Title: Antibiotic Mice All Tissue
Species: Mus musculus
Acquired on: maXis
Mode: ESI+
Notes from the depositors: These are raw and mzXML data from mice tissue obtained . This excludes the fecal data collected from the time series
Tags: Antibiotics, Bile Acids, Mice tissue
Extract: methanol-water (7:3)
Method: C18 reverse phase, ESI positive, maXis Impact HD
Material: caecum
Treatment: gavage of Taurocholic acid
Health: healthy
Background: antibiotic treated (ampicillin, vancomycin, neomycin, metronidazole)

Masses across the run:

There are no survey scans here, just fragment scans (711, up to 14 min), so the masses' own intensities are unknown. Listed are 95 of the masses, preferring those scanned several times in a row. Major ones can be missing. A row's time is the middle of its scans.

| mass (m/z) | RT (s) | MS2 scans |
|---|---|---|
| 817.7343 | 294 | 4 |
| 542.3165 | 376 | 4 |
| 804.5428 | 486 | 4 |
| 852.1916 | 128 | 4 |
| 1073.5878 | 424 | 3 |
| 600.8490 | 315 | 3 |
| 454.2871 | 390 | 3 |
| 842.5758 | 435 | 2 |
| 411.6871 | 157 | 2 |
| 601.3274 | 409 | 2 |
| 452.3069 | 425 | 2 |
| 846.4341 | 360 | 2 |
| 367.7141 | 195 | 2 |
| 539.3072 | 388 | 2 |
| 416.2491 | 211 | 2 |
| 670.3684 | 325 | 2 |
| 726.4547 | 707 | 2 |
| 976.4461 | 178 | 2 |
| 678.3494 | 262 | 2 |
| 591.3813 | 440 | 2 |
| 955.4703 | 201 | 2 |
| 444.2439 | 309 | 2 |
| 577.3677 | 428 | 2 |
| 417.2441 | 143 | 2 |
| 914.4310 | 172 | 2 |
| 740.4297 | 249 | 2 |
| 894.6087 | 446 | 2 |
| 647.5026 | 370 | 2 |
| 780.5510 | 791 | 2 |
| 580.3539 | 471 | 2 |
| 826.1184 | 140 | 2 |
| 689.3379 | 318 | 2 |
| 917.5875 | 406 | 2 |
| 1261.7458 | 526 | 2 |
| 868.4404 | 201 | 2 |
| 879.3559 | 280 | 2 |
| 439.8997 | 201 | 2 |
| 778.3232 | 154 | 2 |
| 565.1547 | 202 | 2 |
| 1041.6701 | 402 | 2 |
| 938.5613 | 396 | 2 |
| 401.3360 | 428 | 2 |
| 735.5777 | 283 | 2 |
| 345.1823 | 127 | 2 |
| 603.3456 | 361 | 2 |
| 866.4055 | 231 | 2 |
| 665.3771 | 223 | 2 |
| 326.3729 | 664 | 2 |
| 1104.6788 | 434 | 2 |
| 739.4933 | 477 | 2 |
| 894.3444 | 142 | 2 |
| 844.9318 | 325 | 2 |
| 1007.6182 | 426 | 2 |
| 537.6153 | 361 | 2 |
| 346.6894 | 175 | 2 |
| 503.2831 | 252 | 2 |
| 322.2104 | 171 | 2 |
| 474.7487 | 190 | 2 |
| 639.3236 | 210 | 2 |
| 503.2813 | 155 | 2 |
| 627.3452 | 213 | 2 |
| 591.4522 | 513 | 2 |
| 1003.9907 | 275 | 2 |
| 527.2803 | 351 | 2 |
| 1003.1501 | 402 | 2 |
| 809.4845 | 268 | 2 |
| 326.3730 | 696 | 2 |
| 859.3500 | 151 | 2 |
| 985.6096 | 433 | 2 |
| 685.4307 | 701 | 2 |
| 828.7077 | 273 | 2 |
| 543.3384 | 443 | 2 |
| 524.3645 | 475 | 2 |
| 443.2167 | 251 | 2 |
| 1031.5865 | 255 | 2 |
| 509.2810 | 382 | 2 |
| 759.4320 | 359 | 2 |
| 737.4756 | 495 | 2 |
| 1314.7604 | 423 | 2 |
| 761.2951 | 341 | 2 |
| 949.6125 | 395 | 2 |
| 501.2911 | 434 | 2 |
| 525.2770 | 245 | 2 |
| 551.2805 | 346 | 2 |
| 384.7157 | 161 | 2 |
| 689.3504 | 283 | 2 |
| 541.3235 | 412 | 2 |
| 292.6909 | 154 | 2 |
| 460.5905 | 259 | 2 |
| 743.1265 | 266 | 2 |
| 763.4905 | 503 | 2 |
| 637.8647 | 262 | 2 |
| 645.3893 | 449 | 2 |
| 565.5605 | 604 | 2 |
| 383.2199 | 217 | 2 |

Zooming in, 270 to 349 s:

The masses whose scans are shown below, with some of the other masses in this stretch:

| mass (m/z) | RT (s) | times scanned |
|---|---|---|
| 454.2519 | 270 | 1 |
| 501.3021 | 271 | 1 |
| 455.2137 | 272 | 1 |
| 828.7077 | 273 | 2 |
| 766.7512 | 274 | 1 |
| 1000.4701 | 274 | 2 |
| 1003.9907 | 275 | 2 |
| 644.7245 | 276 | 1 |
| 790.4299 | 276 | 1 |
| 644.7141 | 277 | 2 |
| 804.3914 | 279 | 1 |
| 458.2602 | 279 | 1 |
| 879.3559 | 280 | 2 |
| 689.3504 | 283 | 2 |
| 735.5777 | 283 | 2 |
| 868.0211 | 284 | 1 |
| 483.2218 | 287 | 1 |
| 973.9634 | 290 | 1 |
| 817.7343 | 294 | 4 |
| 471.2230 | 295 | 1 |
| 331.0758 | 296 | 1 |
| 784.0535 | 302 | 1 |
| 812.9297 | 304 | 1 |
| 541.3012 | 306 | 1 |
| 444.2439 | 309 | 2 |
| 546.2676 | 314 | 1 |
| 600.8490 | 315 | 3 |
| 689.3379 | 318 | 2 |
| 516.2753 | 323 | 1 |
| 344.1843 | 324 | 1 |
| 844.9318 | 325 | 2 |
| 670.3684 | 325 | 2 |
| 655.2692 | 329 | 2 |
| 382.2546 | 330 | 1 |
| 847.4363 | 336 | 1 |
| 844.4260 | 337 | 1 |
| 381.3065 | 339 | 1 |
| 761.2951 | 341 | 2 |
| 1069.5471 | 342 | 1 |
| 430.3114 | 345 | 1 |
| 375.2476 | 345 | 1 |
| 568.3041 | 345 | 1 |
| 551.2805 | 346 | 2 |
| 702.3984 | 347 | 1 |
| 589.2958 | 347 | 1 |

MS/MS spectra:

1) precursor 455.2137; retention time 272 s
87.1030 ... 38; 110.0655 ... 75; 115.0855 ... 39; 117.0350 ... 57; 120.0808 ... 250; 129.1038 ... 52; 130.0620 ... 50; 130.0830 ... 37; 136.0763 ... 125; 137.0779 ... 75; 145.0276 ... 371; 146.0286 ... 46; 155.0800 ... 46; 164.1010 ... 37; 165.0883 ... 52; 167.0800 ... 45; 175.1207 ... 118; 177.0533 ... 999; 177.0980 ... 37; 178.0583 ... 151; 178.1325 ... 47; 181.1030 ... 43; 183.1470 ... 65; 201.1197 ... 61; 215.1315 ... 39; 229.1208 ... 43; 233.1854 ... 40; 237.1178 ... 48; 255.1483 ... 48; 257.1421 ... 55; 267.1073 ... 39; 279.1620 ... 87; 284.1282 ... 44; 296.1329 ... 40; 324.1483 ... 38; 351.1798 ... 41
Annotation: Best ion formula, uncertain: C25H31N2O6+. This scan alone may not settle the call.
Peaks:
m/z 351.1798 C19H27O6+
m/z 284.1282 C17H18NO3+
m/z 255.1483 C16H19N2O+
m/z 229.1208 C15H17O2+
m/z 177.0533 C10H9O3+
m/z 167.0800 C8H11N2O2+
m/z 155.0800 C7H11N2O2+
m/z 145.0276 C9H5O2+
m/z 136.0763 C8H10NO+
Ranked candidates for C25H30N2O6 [M+H]+:
COc1cc(C=CC(=O)CC(=O)C=Cc2ccc(OCCN)c(OC)c2)ccc1OCCN (0.07)
COc1cc(C=CC(=O)N(C)CCCN(C)C(=O)C=Cc2ccc(O)c(OC)c2)ccc1O (0.03)
something else (0.90)

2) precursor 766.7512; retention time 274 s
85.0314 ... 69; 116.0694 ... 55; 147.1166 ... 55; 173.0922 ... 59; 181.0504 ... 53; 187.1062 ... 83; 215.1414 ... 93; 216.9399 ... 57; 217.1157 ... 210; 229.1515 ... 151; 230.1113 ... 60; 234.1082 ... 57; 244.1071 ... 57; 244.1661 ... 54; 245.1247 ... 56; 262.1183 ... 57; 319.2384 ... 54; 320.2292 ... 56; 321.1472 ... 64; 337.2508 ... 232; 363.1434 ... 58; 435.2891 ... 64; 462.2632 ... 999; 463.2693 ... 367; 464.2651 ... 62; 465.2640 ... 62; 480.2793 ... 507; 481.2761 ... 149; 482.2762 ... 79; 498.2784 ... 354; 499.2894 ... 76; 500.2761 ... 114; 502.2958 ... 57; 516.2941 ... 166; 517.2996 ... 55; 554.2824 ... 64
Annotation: By mass alone: 147.1166 C11H15+, 116.0694 C5H10NO2+. No confident formula. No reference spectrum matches.

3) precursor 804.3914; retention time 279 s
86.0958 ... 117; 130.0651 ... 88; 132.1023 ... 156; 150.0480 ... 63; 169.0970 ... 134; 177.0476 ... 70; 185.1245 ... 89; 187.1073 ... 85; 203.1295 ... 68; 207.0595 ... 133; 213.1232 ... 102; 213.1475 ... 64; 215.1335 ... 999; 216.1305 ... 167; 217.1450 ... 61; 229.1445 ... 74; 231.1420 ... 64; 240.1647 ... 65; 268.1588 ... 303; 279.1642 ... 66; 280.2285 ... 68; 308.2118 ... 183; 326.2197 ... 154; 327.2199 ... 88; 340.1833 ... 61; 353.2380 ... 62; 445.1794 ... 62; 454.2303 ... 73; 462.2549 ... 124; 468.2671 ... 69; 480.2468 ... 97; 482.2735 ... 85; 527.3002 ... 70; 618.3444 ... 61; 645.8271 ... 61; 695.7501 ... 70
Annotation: By mass alone: 132.1023 C6H14NO2+, 130.0651 C9H8N+, 86.0958 C5H12N+. No confident formula. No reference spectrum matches.

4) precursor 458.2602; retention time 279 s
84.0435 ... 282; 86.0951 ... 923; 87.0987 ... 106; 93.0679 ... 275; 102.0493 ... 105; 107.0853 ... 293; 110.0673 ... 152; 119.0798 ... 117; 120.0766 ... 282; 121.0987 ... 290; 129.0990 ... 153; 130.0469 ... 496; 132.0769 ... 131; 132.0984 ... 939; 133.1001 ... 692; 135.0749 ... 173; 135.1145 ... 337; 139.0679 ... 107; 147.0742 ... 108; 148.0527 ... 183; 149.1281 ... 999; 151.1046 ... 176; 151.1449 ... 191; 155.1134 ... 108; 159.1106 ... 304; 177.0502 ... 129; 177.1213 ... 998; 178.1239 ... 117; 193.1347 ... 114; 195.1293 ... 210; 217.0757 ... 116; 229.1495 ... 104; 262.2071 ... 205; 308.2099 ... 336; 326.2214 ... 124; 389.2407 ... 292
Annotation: By mass alone: 107.0853 C8H11+, 86.0951 C5H12N+. No confident formula. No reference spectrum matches.

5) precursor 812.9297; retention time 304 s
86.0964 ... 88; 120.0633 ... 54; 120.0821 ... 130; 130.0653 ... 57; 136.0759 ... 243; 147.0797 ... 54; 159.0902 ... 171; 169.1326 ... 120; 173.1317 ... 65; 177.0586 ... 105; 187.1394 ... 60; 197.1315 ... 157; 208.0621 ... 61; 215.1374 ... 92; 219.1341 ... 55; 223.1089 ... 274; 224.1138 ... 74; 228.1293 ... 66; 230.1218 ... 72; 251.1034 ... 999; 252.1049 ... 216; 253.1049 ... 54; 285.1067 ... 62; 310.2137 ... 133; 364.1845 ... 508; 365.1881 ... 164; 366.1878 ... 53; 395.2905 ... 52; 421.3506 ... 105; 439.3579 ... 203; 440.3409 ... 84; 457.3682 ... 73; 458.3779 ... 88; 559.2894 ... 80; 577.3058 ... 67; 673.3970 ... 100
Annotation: By mass alone: 130.0653 C9H8N+, 86.0964 C5H12N+. No confident formula. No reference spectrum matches.

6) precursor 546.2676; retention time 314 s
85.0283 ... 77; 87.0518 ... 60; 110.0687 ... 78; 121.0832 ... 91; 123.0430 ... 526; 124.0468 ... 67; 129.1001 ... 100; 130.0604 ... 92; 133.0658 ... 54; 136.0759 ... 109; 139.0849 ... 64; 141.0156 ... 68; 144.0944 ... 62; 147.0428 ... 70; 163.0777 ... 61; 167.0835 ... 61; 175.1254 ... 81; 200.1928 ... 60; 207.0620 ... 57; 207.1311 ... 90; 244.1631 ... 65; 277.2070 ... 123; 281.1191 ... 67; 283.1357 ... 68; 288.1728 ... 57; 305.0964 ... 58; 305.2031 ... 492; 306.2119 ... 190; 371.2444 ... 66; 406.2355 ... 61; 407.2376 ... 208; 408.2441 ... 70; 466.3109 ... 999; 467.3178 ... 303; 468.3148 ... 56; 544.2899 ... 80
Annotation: Best ion formula, uncertain: C26H44NO9S+. This scan alone may not settle the call.

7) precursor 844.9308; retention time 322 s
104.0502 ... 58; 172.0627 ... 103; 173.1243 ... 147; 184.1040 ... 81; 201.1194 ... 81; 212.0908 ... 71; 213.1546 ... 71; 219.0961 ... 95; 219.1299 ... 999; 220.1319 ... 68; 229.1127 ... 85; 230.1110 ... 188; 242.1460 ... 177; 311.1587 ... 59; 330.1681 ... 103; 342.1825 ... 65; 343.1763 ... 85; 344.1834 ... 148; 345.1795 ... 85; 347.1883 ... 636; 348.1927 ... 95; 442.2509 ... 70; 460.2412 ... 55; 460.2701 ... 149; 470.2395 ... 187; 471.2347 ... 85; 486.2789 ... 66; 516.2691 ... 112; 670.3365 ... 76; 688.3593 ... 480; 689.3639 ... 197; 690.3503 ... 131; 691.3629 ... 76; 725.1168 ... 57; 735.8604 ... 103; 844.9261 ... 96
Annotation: By mass alone: 104.0502 C7H6N+. No confident formula. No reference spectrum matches.

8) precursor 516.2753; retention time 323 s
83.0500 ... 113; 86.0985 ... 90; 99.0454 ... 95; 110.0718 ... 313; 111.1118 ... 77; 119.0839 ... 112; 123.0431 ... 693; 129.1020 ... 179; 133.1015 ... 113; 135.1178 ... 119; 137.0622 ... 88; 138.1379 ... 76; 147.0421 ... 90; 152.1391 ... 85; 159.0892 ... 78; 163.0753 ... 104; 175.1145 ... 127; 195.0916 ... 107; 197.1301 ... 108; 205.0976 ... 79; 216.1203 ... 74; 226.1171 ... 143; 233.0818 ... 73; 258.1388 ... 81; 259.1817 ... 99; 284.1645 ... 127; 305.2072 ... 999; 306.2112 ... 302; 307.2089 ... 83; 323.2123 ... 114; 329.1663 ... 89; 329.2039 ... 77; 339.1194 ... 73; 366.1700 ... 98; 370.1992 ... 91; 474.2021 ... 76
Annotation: Best ion formula, uncertain: C25H42NO10+. This scan alone may not settle the call.

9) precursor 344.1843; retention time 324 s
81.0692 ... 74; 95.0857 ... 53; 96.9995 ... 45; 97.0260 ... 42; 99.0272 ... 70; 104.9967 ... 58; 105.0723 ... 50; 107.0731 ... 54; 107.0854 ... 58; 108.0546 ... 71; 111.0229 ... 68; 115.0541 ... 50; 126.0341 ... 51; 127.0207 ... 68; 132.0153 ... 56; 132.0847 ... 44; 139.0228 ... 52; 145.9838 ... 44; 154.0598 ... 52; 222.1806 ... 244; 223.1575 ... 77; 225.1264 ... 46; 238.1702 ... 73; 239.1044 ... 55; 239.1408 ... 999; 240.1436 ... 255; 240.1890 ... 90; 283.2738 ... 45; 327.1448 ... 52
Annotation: Best ion formula, uncertain: C20H26NO4+.
Peaks:
m/z 239.1408 C17H19O+
m/z 239.1044 C16H15O2+
m/z 225.1264 C16H17O+
m/z 115.0541 C9H7+
m/z 107.0854 C8H11+
m/z 95.0857 C7H11+
m/z 81.0692 C6H9+

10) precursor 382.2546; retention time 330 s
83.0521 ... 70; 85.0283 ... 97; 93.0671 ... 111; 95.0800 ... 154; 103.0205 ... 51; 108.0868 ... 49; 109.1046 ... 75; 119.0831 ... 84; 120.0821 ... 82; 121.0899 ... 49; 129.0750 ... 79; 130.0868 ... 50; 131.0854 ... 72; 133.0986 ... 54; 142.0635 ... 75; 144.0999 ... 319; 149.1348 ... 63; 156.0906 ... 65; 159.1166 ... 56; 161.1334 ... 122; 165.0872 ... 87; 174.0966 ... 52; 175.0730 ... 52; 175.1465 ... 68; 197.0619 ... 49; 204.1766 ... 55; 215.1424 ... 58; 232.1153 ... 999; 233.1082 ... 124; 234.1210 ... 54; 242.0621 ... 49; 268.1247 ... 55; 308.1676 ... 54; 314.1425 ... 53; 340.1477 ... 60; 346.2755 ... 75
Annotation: By mass alone: 161.1334 C12H17+, 159.1166 C12H15+, 131.0854 C10H11+, 85.0283 C4H5O2+. No confident formula. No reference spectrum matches.

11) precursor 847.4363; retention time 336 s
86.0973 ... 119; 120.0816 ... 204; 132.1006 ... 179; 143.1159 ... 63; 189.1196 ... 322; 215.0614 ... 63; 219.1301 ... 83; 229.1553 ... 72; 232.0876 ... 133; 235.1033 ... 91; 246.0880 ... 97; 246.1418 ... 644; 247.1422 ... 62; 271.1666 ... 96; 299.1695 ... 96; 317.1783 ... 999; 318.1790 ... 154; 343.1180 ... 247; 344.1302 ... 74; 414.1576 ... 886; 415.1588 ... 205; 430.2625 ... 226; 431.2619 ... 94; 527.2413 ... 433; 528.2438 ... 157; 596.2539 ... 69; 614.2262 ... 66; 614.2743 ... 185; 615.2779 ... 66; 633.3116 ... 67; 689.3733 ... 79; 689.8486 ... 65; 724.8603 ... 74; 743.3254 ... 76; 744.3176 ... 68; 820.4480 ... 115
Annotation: By mass alone: 86.0973 C5H12N+. No confident formula. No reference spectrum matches.

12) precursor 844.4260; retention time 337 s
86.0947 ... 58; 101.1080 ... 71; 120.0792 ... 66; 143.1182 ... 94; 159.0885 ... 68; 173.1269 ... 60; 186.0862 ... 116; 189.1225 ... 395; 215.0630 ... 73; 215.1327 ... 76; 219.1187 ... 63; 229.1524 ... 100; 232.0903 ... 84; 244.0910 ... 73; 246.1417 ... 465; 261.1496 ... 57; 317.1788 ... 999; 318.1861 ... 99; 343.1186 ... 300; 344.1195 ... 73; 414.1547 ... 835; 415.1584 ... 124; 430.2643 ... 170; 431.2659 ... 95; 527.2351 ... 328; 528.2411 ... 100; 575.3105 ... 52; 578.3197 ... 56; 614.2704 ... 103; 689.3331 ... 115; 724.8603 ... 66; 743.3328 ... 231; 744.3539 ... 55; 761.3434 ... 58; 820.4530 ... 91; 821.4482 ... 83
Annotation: By mass alone: 143.1182 C7H15N2O+, 101.1080 C5H13N2+. No confident formula. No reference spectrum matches.

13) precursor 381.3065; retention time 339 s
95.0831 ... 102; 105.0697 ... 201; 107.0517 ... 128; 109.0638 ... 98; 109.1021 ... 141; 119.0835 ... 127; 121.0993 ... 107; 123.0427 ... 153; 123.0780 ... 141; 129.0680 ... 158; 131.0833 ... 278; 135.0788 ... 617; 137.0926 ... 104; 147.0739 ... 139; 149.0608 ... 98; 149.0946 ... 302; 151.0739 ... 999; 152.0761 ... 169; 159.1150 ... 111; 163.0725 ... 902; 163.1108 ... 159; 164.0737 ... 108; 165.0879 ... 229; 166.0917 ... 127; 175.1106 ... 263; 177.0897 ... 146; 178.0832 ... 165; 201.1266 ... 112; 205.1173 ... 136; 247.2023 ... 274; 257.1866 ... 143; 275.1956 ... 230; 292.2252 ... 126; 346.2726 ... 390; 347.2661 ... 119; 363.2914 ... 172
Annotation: By mass alone: 109.1021 C8H13+, 105.0697 C8H9+. No confident formula. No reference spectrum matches.

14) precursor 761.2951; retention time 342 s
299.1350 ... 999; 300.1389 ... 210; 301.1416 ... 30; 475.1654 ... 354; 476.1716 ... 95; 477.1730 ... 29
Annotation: [M+H]+ of C39H44N4O12; a weak lead is Bilirubin glucuronide, C=CC1=C(C)C(=Cc2[nH]c(Cc3[nH]c(C=C4NC(=O)C(C)=C4C=C)c(C)c3CCC(=O)O)c(CCC(=O)OC3OC(C(=O)O)C(O)C(O)C3O)c2C)NC1=O or something close to it.
Ranked candidates for C39H44N4O12 [M+H]+:
Bilirubin glucuronide, C=CC1=C(C)C(=Cc2[nH]c(Cc3[nH]c(C=C4NC(=O)C(C)=C4C=C)c(C)c3CCC(=O)O)c(CCC(=O)OC3OC(C(=O)O)C(O)C(O)C3O)c2C)NC1=O (0.23)
mono(glucosyluronic acid)bilirubin, C=CC1=C(C)C(=Cc2[nH]c(Cc3[nH]c(C=C4NC(=O)C(C)=C4C=C)c(C)c3CCC(=O)OC3OC(C(=O)O)C(O)C(O)C3O)c(CCC(=O)O)c2C)NC1=O (0.21)
C=CC1=C(C)C(=Cc2[nH]c(Cc3[nH]c(C=C4NC(=O)C(C)=C4C=C)c(C)c3CCC(=O)O)c(CCC(=O)OC3C(O)C(O)OC(C(=O)O)C3O)c2C)NC1=O (0.03)
C=CC1=C(C)C(=Cc2[nH]c(Cc3[nH]c(C=C4NC(=O)C(C)=C4C=C)c(C)c3CCC(=O)O)c(CCC(=O)OC3C(O)OC(C(=O)O)C(O)C3O)c2C)NC1=O (0.03)
something else (0.50)

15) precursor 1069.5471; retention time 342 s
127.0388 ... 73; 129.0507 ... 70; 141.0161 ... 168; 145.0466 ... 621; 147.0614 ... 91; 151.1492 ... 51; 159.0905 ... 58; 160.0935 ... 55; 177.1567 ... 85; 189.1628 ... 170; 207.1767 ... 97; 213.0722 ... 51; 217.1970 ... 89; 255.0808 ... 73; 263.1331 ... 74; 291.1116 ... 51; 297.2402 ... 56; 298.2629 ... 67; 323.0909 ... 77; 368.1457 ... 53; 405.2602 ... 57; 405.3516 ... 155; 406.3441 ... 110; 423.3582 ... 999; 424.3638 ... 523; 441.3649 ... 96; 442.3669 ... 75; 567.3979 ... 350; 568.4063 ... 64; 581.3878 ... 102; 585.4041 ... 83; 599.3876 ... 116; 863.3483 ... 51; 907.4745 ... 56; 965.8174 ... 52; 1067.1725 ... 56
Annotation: Ion formula C54H85O21+; adduct and structure open. This scan alone may not settle the call. Some main peaks are unassigned, so the spectrum may be mixed.

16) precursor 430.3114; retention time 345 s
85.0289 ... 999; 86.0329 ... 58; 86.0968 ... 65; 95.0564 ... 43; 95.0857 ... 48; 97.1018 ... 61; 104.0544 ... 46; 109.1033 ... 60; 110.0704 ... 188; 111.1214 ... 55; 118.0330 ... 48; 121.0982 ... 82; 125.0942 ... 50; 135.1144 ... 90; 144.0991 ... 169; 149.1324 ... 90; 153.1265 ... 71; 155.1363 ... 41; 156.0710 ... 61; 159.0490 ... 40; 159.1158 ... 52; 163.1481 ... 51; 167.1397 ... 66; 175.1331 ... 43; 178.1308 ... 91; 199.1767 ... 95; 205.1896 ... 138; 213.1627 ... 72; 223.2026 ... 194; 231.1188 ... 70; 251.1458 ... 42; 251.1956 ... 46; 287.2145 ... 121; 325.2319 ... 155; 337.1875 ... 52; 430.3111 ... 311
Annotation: By mass alone: 163.1481 C12H19+, 149.1324 C11H17+, 97.1018 C7H13+, 86.0968 C5H12N+, 85.0289 C4H5O2+. No confident formula. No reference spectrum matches.

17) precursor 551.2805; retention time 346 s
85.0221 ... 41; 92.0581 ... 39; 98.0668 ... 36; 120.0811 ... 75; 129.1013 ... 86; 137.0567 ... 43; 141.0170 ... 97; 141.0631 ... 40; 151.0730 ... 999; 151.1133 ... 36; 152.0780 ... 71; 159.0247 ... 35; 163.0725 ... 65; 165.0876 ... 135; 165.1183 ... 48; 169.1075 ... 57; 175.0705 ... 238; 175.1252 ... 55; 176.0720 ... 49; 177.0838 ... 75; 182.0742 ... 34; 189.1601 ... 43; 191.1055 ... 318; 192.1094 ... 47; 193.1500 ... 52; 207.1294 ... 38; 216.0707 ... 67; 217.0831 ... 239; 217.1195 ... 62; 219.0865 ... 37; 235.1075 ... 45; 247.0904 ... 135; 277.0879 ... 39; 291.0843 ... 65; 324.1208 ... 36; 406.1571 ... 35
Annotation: Best ion formula, uncertain: C29H43O10+. This scan alone may not settle the call. Some main peaks are unassigned, so the spectrum may be mixed.

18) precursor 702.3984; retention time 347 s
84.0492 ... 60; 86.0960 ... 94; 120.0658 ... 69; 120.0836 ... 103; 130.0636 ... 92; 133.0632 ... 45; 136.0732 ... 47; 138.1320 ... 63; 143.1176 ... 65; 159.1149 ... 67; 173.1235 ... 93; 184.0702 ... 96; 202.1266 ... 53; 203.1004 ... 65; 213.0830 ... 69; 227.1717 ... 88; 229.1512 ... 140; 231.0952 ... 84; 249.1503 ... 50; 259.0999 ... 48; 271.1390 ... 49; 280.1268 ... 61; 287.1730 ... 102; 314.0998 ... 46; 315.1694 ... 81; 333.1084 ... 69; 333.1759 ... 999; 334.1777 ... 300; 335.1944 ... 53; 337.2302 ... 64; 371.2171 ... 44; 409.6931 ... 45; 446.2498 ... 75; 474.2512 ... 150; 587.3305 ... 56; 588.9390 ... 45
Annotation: By mass alone: 86.0960 C5H12N+. No confident formula. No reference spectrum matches.

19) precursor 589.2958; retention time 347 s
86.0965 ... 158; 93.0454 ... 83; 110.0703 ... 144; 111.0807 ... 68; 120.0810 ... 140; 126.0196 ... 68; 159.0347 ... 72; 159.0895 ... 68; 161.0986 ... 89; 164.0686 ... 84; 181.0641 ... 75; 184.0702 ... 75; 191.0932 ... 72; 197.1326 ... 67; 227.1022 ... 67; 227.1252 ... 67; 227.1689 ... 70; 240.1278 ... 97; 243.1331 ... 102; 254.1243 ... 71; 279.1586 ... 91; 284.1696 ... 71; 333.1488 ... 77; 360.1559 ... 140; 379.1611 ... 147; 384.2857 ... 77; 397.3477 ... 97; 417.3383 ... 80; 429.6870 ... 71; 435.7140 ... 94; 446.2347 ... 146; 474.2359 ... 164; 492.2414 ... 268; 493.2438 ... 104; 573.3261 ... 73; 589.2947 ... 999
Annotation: Best ion formula, uncertain: C23H41N8O10+. This spectrum alone may not be enough to confirm it.
Peaks:
m/z 589.2947 C23H41N8O10+ (precursor)
m/z 492.2414 C18H34N7O9+ (loss of C5H7NO)
m/z 227.1252 C8H15N6O2+
m/z 197.1326 C15H17+
m/z 191.0932 C9H11N4O+
m/z 184.0702 C7H10N3O3+
m/z 181.0641 C13H9O+
m/z 126.0196 C5H4NO3+
m/z 111.0807 C7H11O+
m/z 110.0703 C5H8N3+
m/z 93.0454 C5H5N2+
m/z 86.0965 C5H12N+

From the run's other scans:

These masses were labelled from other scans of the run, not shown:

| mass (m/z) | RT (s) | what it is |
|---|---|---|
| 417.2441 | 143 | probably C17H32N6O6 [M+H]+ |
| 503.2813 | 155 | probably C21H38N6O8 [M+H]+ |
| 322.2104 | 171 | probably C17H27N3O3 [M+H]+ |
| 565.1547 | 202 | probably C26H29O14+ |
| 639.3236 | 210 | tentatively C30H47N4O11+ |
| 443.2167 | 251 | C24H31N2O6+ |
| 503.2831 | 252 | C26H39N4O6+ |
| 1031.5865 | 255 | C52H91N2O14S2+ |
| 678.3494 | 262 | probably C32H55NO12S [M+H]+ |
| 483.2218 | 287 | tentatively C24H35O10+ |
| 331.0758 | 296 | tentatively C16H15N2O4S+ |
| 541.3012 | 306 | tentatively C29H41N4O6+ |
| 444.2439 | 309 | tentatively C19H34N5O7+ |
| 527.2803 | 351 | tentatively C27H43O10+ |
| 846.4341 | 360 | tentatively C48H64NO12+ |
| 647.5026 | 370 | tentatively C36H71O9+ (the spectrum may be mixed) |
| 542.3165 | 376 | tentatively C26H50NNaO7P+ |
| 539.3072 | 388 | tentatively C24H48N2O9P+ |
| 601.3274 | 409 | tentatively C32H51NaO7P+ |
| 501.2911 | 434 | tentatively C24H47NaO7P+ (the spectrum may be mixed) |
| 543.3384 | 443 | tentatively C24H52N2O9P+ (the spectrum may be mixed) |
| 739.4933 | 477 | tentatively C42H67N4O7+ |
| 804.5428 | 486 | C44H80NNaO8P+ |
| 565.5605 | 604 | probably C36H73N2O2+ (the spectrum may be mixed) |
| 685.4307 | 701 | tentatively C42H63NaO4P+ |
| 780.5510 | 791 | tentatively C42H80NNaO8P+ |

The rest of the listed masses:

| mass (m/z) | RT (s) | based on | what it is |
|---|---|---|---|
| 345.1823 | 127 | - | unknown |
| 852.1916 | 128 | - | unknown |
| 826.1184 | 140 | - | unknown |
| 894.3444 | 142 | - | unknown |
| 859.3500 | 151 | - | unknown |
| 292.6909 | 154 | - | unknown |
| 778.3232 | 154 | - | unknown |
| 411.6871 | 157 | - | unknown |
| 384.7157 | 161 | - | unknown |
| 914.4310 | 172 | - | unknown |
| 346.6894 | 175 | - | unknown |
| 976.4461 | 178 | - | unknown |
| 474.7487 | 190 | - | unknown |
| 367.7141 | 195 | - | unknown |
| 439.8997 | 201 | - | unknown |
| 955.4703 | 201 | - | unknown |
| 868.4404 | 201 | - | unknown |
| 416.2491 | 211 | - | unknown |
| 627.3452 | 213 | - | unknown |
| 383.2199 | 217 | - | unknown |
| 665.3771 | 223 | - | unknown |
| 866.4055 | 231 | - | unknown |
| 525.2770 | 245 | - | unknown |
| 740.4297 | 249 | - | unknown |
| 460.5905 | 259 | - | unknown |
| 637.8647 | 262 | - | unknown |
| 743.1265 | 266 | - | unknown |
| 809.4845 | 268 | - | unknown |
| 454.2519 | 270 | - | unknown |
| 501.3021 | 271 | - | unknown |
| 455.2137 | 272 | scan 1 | tentatively C25H31N2O6+ |
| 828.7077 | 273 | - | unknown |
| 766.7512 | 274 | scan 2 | unknown |
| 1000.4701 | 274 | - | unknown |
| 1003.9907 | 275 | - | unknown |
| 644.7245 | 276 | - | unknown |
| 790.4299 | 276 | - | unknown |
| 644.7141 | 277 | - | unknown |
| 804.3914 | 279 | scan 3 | unknown |
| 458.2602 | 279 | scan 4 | unknown |
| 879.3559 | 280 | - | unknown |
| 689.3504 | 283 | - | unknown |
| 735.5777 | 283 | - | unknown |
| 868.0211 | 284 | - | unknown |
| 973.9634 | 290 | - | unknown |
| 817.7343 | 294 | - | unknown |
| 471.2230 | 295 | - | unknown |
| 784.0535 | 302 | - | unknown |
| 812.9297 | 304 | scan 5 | unknown |
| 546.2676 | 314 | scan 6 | tentatively C26H44NO9S+ |
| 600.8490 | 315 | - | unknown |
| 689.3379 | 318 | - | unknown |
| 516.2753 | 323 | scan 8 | tentatively C25H42NO10+ |
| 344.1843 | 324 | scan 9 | tentatively C20H26NO4+ |
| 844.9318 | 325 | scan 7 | unknown |
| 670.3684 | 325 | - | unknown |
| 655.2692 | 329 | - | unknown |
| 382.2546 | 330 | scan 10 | unknown |
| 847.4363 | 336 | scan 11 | unknown |
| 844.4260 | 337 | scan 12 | unknown |
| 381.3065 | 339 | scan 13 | unknown |
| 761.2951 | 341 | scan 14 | tentatively Bilirubin glucuronide or an isomer, C39H44N4O12 [M+H]+ |
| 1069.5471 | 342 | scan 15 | probably C54H85O21+ (the spectrum may be mixed) |
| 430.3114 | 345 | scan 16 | unknown |
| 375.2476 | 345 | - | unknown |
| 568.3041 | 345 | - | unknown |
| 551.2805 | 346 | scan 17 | tentatively C29H43O10+ (the spectrum may be mixed) |
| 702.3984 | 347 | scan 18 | unknown |
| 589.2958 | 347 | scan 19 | tentatively C23H41N8O10+ |
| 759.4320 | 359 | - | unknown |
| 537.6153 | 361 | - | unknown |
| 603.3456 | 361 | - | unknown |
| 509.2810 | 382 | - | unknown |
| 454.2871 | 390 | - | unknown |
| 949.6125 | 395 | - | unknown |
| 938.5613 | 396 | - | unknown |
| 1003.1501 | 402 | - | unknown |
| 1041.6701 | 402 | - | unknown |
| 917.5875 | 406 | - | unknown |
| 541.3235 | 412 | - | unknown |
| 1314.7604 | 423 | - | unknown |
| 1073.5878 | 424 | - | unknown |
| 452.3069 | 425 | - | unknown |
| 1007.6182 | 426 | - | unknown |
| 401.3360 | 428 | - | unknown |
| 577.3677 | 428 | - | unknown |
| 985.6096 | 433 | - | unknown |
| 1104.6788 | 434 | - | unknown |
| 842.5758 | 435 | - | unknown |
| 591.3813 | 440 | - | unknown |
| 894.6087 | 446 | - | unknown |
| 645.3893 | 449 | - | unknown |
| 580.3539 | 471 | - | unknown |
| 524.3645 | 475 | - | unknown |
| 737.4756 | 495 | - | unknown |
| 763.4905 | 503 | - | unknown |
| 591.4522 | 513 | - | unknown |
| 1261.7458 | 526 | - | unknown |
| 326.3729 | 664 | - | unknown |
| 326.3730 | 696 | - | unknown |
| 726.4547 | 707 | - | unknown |